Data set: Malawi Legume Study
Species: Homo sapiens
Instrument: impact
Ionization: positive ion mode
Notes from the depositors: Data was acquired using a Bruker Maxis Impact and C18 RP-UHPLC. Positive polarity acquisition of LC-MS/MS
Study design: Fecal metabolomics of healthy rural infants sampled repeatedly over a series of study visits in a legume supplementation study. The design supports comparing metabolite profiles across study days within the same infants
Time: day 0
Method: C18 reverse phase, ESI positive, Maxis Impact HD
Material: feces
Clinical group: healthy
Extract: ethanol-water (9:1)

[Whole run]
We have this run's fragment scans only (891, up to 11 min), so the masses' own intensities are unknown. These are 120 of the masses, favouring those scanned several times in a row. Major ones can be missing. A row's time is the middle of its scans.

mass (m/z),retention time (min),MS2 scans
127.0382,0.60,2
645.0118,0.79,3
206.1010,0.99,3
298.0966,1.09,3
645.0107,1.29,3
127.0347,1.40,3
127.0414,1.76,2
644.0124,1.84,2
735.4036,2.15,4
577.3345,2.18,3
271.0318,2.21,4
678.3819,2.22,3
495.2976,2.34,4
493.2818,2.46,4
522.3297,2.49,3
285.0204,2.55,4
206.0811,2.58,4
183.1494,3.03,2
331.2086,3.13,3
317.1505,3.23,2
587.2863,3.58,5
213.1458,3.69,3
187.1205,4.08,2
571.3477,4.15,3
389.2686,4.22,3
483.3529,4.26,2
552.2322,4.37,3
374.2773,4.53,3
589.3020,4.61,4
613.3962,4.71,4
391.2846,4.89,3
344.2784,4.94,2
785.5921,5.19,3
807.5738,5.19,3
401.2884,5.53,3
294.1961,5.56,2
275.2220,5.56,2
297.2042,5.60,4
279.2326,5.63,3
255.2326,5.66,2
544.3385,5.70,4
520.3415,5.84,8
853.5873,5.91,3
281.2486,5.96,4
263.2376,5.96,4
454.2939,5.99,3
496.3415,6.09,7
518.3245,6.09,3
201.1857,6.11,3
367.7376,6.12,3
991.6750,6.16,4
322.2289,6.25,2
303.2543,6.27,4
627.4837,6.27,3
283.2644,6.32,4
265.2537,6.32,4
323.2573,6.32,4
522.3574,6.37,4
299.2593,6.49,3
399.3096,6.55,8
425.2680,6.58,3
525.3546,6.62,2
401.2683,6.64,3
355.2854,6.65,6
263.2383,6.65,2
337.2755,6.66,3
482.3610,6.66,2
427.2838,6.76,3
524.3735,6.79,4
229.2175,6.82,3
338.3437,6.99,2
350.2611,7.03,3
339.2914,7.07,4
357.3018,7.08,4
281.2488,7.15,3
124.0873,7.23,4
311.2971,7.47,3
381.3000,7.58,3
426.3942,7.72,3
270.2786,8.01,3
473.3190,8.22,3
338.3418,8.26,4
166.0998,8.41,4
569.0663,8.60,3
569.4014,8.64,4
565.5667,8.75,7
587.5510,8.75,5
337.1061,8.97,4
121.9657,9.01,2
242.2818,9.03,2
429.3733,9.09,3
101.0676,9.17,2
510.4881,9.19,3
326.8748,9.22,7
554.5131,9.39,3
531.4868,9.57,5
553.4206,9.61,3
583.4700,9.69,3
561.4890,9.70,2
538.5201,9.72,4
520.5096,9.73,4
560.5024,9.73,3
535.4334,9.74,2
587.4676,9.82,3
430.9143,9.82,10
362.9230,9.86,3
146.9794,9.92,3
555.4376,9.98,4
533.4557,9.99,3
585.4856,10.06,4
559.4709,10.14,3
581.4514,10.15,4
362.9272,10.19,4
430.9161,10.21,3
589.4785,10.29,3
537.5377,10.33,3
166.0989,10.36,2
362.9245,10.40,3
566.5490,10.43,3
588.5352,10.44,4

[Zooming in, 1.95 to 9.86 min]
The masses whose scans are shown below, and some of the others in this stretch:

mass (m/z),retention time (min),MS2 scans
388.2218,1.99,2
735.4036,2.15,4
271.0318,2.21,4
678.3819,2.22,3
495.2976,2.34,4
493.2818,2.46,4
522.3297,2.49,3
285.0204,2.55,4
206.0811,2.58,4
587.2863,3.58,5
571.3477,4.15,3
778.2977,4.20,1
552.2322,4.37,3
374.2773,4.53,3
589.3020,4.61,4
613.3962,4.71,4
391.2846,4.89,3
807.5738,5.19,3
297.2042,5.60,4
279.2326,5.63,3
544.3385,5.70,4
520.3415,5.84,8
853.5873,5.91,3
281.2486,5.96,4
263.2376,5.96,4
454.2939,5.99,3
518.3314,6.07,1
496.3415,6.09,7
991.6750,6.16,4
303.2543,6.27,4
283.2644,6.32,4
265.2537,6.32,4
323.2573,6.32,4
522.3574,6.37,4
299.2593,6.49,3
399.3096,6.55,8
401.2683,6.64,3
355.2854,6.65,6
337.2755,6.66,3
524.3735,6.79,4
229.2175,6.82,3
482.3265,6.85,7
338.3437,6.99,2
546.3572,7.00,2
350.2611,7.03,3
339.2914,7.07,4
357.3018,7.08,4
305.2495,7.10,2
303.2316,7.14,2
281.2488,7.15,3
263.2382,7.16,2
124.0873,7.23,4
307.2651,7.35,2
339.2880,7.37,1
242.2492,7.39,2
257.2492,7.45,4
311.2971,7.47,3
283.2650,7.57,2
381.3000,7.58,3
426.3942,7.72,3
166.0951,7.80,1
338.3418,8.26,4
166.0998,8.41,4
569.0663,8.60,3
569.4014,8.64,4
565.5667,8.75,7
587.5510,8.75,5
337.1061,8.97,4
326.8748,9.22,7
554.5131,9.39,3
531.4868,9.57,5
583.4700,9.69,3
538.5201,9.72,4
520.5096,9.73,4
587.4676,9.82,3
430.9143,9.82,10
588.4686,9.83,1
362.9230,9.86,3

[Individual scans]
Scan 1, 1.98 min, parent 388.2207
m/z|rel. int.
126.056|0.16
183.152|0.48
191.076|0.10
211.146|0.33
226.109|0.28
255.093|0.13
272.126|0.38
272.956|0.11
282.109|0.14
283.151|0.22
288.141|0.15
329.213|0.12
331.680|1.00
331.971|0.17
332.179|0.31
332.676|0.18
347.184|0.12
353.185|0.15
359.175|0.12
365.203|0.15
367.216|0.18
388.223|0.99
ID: Precursor loses H2O + NH3 to 353.185. Fragments with one fitting formula: 126.056 C6H8NO2+. No formula scored well. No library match.

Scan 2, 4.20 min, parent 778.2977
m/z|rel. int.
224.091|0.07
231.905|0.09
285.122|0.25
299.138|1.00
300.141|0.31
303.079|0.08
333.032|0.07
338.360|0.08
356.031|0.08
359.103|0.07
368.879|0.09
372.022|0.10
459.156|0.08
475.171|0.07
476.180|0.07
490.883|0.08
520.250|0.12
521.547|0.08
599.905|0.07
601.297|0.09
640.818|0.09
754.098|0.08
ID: Ion formula probably C39H45N4O13+. The selected precursor is its M+1 isotope peak. Confidence 0.60.

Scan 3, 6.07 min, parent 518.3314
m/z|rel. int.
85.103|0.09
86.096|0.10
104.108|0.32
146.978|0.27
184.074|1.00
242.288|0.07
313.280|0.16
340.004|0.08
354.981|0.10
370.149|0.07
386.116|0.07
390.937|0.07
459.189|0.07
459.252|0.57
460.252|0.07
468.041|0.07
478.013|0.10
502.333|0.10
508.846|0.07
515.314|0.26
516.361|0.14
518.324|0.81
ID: Fragments with one fitting formula: 104.108 C5H14NO+, 86.096 C5H12N+. No formula scored well. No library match.

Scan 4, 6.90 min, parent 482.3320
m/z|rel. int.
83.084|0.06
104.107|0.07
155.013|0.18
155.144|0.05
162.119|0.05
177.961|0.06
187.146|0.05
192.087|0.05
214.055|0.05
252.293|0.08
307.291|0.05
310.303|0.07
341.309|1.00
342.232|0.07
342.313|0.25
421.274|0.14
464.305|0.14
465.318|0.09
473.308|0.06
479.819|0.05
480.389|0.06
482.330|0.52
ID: Fragments with one fitting formula: 155.144 C10H19O+, 104.107 C5H14NO+. No formula scored well. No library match.

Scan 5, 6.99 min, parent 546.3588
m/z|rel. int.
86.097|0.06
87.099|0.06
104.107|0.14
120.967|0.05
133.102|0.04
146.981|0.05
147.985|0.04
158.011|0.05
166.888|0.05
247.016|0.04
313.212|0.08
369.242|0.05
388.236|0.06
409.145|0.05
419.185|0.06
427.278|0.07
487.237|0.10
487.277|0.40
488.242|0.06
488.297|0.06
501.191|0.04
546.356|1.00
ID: Ion formula probably C28H53NO7P+. A better scan would help confirm this.

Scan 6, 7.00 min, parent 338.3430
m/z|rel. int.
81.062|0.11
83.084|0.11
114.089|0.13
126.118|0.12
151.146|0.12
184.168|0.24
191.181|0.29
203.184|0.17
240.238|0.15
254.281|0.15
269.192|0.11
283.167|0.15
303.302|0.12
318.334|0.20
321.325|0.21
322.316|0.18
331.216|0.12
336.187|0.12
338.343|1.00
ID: The ion is C22H44NO+. A better scan would help confirm this.

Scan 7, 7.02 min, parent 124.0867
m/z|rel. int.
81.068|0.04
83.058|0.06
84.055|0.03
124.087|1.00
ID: The ion is C6H10N3+. A better scan would help confirm this.

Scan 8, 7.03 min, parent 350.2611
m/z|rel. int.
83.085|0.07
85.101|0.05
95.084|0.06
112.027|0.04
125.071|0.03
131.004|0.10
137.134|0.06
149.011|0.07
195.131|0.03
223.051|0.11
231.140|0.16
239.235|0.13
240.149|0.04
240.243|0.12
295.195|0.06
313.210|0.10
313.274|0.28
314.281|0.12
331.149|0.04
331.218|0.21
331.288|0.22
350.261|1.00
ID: Fragments with one fitting formula: 137.134 C10H17+, 85.101 C6H13+, 83.085 C6H11+. No formula scored well. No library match.

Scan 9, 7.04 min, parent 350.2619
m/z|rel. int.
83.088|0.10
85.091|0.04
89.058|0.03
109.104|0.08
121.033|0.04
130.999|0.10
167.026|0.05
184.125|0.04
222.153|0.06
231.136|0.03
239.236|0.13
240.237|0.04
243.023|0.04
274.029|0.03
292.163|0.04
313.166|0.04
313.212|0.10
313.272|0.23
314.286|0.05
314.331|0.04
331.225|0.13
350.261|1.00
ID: Precursor loses HCl to 314.286. No formula scored well. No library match.

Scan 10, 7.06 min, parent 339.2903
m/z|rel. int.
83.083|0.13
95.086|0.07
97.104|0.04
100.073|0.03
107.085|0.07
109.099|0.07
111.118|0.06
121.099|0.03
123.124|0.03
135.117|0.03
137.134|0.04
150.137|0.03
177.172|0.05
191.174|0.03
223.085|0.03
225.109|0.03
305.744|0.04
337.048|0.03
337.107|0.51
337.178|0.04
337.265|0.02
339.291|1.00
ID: Ion formula probably C21H39O3+.

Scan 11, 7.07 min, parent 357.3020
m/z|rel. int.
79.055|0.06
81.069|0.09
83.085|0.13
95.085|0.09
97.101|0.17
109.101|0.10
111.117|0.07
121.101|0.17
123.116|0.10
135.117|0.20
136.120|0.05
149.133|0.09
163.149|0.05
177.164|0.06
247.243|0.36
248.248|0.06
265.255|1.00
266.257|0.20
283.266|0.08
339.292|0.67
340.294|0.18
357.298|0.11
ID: MG 18:1, C21H40O4, [M+H]+ (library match). Belongs to monoacylglycerol.
Peak formulas, by exact mass: m/z 79.055 C6H7+ | m/z 81.069 C6H9+ | m/z 83.085 C6H11+ | m/z 95.085 C7H11+ | m/z 97.101 C7H13+ | m/z 109.101 C8H13+ | m/z 111.117 C8H15+ | m/z 121.101 C9H13+ | m/z 123.116 C9H15+ | m/z 135.117 C10H15+ | m/z 149.133 C11H17+ | m/z 163.149 C12H19+ | m/z 177.164 C13H21+ | m/z 247.243 C18H31+ | m/z 339.292 C21H39O3+ (H2O lost) | m/z 357.298 C21H41O4+ precursor

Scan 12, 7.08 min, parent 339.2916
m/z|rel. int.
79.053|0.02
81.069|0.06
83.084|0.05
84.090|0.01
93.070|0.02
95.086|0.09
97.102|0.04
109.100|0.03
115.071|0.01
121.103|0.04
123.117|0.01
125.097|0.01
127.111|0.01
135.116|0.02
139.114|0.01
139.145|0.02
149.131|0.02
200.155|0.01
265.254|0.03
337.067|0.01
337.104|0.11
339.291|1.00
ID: Appears at about the same time as scan 11, and the two masses fit one molecule, C21H40O4, as [M+H]+ there and [M+H-H2O]+ here. So this ion is probably C21H39O3+.
Peak formulas, by exact mass: m/z 79.053 C6H7+ | m/z 81.069 C6H9+ | m/z 93.070 C7H9+ | m/z 95.086 C7H11+ | m/z 97.102 C7H13+ | m/z 109.100 C8H13+ | m/z 123.117 C9H15+ | m/z 125.097 C8H13O+ | m/z 127.111 C8H15O+ | m/z 135.116 C10H15+ | m/z 149.131 C11H17+ | m/z 265.254 C18H33O+ (C3H6O2 lost) | m/z 339.291 C21H39O3+ precursor

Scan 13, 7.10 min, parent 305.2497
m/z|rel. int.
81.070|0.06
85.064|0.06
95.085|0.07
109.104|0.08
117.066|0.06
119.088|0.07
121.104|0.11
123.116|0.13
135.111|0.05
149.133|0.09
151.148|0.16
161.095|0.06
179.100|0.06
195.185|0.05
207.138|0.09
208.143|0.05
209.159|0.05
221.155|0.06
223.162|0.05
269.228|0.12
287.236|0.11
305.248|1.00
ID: The ion is C20H33O2+.

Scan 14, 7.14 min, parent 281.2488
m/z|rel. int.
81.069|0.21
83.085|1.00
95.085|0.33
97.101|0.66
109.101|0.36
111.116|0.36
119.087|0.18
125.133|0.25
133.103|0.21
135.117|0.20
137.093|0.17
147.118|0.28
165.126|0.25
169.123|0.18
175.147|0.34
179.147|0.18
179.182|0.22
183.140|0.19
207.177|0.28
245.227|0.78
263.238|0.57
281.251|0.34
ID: Ion C18H33O2+, likely [M+H]+ of C18H32O2; structure open. Confidence 0.82. Likely class: Fatty Acyls.
Peak formulas, by exact mass: m/z 81.069 C6H9+ | m/z 83.085 C6H11+ | m/z 95.085 C7H11+ | m/z 97.101 C7H13+ | m/z 109.101 C8H13+ | m/z 111.116 C8H15+ | m/z 119.087 C9H11+ | m/z 125.133 C9H17+ | m/z 135.117 C10H15+ | m/z 147.118 C11H15+ | m/z 165.126 C11H17O+ | m/z 169.123 C10H17O2+ | m/z 245.227 C18H29+ (2 H2O lost) | m/z 263.238 C18H31O+ (H2O lost) | m/z 281.251 C18H33O2+ precursor

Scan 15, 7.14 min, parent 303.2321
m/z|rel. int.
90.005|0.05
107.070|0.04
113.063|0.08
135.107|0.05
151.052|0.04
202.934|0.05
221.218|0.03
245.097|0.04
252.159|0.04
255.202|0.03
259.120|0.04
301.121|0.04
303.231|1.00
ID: Elutes with scan 14, and the two masses fit one molecule, C18H32O2, as [M+H]+ there and [M+Na]+ here. From this scan alone: Ion formula probably C20H31O2+. A better scan would help confirm this.

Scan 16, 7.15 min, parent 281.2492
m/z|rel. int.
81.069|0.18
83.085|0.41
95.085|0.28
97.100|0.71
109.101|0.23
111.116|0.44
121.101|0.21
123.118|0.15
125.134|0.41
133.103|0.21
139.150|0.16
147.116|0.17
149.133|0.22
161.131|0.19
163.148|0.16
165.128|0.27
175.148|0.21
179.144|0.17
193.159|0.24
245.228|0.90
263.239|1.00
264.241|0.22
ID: Ion C18H33O2+, likely [M+H]+ of C18H32O2; structure open. Confidence 0.84. Likely class: Fatty Acyls.
Peak formulas, by exact mass: m/z 81.069 C6H9+ | m/z 83.085 C6H11+ | m/z 95.085 C7H11+ | m/z 97.100 C7H13+ | m/z 109.101 C8H13+ | m/z 111.116 C8H15+ | m/z 121.101 C9H13+ | m/z 123.118 C9H15+ | m/z 125.134 C9H17+ | m/z 147.116 C11H15+ | m/z 149.133 C11H17+ | m/z 163.148 C12H19+ | m/z 165.128 C11H17O+ | m/z 179.144 C12H19O+ | m/z 193.159 C13H21O+ (C5H12O lost) | m/z 263.239 C18H31O+ (H2O lost)

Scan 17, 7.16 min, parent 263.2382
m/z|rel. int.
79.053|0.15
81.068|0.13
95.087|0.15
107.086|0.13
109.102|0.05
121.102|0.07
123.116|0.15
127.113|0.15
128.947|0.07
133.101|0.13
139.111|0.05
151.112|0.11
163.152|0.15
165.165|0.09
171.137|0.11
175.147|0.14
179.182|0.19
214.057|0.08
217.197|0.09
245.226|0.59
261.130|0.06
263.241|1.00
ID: Appears at about the same time as scan 14, and the two masses fit one molecule, C18H32O2, as [M+H]+ there and [M+H-H2O]+ here. From this scan alone: Precursor loses C2H6O to 217.197. Fragments with one fitting formula: 165.165 C12H21+, 151.112 C10H15O+, 133.101 C10H13+, 121.102 C9H13+, 109.102 C8H13+, 107.086 C8H11+. No formula scored well. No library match.

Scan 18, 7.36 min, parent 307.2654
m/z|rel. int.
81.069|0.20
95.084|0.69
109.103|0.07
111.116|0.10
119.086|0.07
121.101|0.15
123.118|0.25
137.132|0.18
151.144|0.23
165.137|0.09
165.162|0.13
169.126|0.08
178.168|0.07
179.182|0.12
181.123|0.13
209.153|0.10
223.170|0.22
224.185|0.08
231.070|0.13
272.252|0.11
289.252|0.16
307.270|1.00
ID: Fragments with one fitting formula: 137.132 C10H17+, 121.101 C9H13+, 119.086 C9H11+. No formula scored well. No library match.

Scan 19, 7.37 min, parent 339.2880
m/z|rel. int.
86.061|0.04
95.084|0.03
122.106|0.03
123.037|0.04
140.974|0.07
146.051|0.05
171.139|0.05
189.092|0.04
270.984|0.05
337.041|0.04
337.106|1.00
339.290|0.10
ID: Ion formula probably C21H39O3+. A better scan would help confirm this. Much of the strong signal is not assigned to this ion.

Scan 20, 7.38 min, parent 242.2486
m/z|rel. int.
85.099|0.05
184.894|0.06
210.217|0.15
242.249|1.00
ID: Ion formula probably C15H32NO+.

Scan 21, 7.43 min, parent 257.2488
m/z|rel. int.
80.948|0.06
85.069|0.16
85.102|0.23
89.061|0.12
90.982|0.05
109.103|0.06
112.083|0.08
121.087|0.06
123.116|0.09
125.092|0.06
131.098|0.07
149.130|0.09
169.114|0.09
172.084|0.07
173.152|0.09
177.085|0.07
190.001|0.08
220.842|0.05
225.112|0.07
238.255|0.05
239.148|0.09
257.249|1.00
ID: Ion C16H33O2+, likely [M+H]+ of C16H32O2; structure open.

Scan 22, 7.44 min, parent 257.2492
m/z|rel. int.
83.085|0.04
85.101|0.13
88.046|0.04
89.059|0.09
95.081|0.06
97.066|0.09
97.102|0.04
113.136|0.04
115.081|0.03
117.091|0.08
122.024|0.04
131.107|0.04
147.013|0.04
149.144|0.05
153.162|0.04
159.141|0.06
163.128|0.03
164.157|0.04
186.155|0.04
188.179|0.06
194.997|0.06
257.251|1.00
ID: Tentative formulas, best first: C16H33O2+, score 0.60. Top candidate: [M+H]+ of C16H32O2. Under C16H33O2+: assigned product ions: 131.107 C7H15O2+, 117.091 C6H13O2+, 97.102 C7H13+, 97.066 C6H9O+, 85.101 C6H13+, 83.085 C6H11+. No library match.

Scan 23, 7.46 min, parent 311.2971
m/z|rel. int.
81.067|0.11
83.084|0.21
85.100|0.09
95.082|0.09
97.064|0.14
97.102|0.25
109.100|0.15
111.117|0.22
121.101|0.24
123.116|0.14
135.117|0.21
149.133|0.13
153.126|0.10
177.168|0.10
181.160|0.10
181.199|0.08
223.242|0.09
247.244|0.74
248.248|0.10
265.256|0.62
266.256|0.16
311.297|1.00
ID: The ion is C20H39O2+.

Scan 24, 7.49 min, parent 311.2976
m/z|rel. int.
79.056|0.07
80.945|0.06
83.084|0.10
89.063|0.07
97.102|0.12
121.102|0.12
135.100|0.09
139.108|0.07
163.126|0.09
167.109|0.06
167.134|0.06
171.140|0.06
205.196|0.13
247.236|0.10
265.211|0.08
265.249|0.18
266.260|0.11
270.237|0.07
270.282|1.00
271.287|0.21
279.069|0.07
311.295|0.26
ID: Fragments with one fitting formula: 97.102 C7H13+. No formula scored well. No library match.

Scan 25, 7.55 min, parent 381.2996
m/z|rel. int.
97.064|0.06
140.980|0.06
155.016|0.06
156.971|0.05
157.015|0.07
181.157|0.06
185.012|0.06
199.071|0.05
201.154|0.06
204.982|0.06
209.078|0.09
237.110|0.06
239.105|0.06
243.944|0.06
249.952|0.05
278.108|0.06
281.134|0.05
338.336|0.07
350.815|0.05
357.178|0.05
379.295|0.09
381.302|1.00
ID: Ion formula probably C23H41O4+. A better scan would help confirm this.

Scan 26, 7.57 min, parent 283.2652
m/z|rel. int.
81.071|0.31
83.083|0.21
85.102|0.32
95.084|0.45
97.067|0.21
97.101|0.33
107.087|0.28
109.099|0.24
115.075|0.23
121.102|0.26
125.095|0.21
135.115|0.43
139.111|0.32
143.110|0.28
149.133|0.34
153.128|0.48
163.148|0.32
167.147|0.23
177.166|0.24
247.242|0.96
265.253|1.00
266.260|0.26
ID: A weak lead: FA 18:1, C18H34O2, [M+H]+. Confidence 0.56.
Peak formulas, by exact mass: m/z 81.071 C6H9+ | m/z 85.102 C6H13+ | m/z 95.084 C7H11+ | m/z 97.101 C7H13+ | m/z 107.087 C8H11+ | m/z 115.075 C6H11O2+ | m/z 121.102 C9H13+ | m/z 125.095 C8H13O+ | m/z 139.111 C9H15O+ | m/z 149.133 C11H17+ | m/z 153.128 C10H17O+ | m/z 247.242 C18H31+ (2 H2O lost) | m/z 265.253 C18H33O+ (H2O lost)

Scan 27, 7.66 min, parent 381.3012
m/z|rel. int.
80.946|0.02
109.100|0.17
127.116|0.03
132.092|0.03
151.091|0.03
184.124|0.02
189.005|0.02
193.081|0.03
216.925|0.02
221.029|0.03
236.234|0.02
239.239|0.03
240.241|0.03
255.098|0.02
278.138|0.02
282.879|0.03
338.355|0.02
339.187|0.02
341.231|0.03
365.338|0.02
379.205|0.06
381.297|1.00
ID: Ion formula probably C23H41O4+. A better scan would help confirm this.

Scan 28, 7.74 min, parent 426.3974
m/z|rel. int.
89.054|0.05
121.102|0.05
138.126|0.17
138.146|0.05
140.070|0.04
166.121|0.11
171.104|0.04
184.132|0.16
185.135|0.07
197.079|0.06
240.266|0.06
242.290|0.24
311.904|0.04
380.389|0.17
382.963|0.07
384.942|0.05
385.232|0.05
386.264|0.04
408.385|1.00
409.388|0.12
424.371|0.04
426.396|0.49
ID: The ion is C26H52NO3+. A better scan would help confirm this. Confidence 0.93.
Peak formulas, by exact mass: m/z 121.102 C9H13+ | m/z 166.121 C10H16NO+ | m/z 184.132 C10H18NO2+ | m/z 380.389 C25H50NO+ (CH2O2 lost) | m/z 408.385 C26H50NO2+ (H2O lost) | m/z 426.396 C26H52NO3+ precursor

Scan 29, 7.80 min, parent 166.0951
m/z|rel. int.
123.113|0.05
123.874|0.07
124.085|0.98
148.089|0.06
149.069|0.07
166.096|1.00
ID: Precursor loses C2H2O to 124.085. Tentative formulas, best first: C6H13N3NaO+, score 0.10. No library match.

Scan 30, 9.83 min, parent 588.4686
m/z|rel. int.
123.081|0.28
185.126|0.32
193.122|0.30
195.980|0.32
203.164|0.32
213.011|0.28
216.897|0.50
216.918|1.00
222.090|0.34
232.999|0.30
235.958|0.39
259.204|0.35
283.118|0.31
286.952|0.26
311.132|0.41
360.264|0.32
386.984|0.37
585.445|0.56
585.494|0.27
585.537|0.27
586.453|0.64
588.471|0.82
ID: Fragments with one fitting formula: 123.081 C8H11O+. No formula scored well. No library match.

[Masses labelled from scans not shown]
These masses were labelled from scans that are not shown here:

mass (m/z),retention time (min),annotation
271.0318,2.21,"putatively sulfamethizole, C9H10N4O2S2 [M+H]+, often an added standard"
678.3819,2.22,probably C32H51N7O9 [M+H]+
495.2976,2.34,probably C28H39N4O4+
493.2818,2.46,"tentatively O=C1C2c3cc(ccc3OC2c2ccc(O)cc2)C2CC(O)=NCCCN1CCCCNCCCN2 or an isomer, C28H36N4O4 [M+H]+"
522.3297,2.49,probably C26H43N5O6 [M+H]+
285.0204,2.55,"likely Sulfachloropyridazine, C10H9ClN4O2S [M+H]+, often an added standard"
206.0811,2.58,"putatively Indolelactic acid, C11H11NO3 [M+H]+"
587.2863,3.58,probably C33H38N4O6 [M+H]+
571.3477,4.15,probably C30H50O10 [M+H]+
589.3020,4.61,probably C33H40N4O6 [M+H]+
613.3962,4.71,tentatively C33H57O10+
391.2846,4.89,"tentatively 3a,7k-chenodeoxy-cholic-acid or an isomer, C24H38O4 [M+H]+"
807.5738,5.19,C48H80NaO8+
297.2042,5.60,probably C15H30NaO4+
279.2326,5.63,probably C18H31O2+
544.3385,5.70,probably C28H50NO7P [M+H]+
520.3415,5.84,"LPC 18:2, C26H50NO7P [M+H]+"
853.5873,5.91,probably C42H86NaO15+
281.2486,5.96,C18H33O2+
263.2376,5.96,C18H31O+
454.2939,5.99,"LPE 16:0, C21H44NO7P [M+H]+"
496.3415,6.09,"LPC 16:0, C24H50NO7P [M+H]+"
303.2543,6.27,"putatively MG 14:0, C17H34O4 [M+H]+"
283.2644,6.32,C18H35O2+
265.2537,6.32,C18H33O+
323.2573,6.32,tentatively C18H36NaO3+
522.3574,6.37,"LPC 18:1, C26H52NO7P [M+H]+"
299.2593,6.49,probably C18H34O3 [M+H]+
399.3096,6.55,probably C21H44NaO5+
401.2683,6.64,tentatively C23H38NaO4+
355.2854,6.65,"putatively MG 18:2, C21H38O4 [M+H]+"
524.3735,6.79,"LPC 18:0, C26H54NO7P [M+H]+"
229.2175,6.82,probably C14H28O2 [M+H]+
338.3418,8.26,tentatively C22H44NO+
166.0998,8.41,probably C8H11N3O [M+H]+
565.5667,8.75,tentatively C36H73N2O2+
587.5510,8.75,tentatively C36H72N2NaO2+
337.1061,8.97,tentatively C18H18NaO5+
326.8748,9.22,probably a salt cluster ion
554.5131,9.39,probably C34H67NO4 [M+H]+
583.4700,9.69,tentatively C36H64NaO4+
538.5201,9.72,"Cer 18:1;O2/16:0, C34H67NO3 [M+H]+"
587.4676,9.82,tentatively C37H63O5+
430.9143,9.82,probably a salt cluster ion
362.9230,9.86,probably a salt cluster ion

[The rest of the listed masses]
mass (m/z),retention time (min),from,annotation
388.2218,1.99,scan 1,not assigned
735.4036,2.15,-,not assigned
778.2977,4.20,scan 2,perhaps an isotope peak of C39H45N4O13+
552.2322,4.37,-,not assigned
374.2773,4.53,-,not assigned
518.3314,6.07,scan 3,not assigned
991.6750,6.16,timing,probably [2M+H]+ of the molecule that gives 496.3415 (LPC 16:0)
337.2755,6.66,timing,probably [M+H-H2O]+ of the molecule that gives 355.2854 (putatively MG 18:2)
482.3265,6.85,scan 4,not assigned
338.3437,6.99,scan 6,probably C22H44NO+
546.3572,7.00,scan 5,tentatively C28H53NO7P+
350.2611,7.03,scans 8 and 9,not assigned
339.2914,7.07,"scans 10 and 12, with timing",probably [M+H-H2O]+ of the molecule that gives 357.3018 (putatively MG 18:1)
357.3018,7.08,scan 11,"putatively MG 18:1, C21H40O4 [M+H]+"
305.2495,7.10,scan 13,probably C20H33O2+
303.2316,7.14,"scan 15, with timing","tentatively C20H31O2+, though it may just be [M+Na]+ of the molecule that gives 281.2488 (C18H32O2)"
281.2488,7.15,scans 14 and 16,probably C18H32O2 [M+H]+
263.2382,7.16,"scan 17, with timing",probably [M+H-H2O]+ of the molecule that gives 281.2488 (C18H32O2)
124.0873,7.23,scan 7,probably C6H10N3+
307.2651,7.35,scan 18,not assigned
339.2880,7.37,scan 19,tentatively C21H39O3+ (the spectrum may be mixed)
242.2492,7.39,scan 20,tentatively C15H32NO+
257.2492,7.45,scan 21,probably C16H32O2 [M+H]+
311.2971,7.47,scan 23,probably C20H39O2+
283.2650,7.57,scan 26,"tentatively FA 18:1, C18H34O2 [M+H]+"
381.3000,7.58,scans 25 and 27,tentatively C23H41O4+
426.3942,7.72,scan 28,probably C26H52NO3+
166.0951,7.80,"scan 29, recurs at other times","not assigned (perhaps background, or a peak's tail)"
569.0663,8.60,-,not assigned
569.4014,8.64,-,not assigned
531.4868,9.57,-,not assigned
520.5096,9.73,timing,probably [M+H-H2O]+ of the molecule that gives 538.5201 (Cer 18:1;O2/16:0)
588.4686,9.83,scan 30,not assigned

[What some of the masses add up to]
- At 6.09 min, 2 masses probably come from one molecule, LPC 16:0 (C24H50NO7P): 496.3415 [M+H]+ and 991.6750 [2M+H]+.
- At 6.65 min, 2 masses probably come from one molecule, putatively MG 18:2 (C21H38O4): 355.2854 [M+H]+ and 337.2755 [M+H-H2O]+.
- At 7.08 min, 2 masses probably come from one molecule, putatively MG 18:1 (C21H40O4): 357.3018 [M+H]+ and 339.2914 [M+H-H2O]+.
- At 7.15 min, 2 masses probably come from one molecule, C18H32O2: 281.2488 [M+H]+ and 263.2382 [M+H-H2O]+.
- At 9.72 min, 2 masses probably come from one molecule, Cer 18:1;O2/16:0 (C34H67NO3): 538.5201 [M+H]+ and 520.5096 [M+H-H2O]+.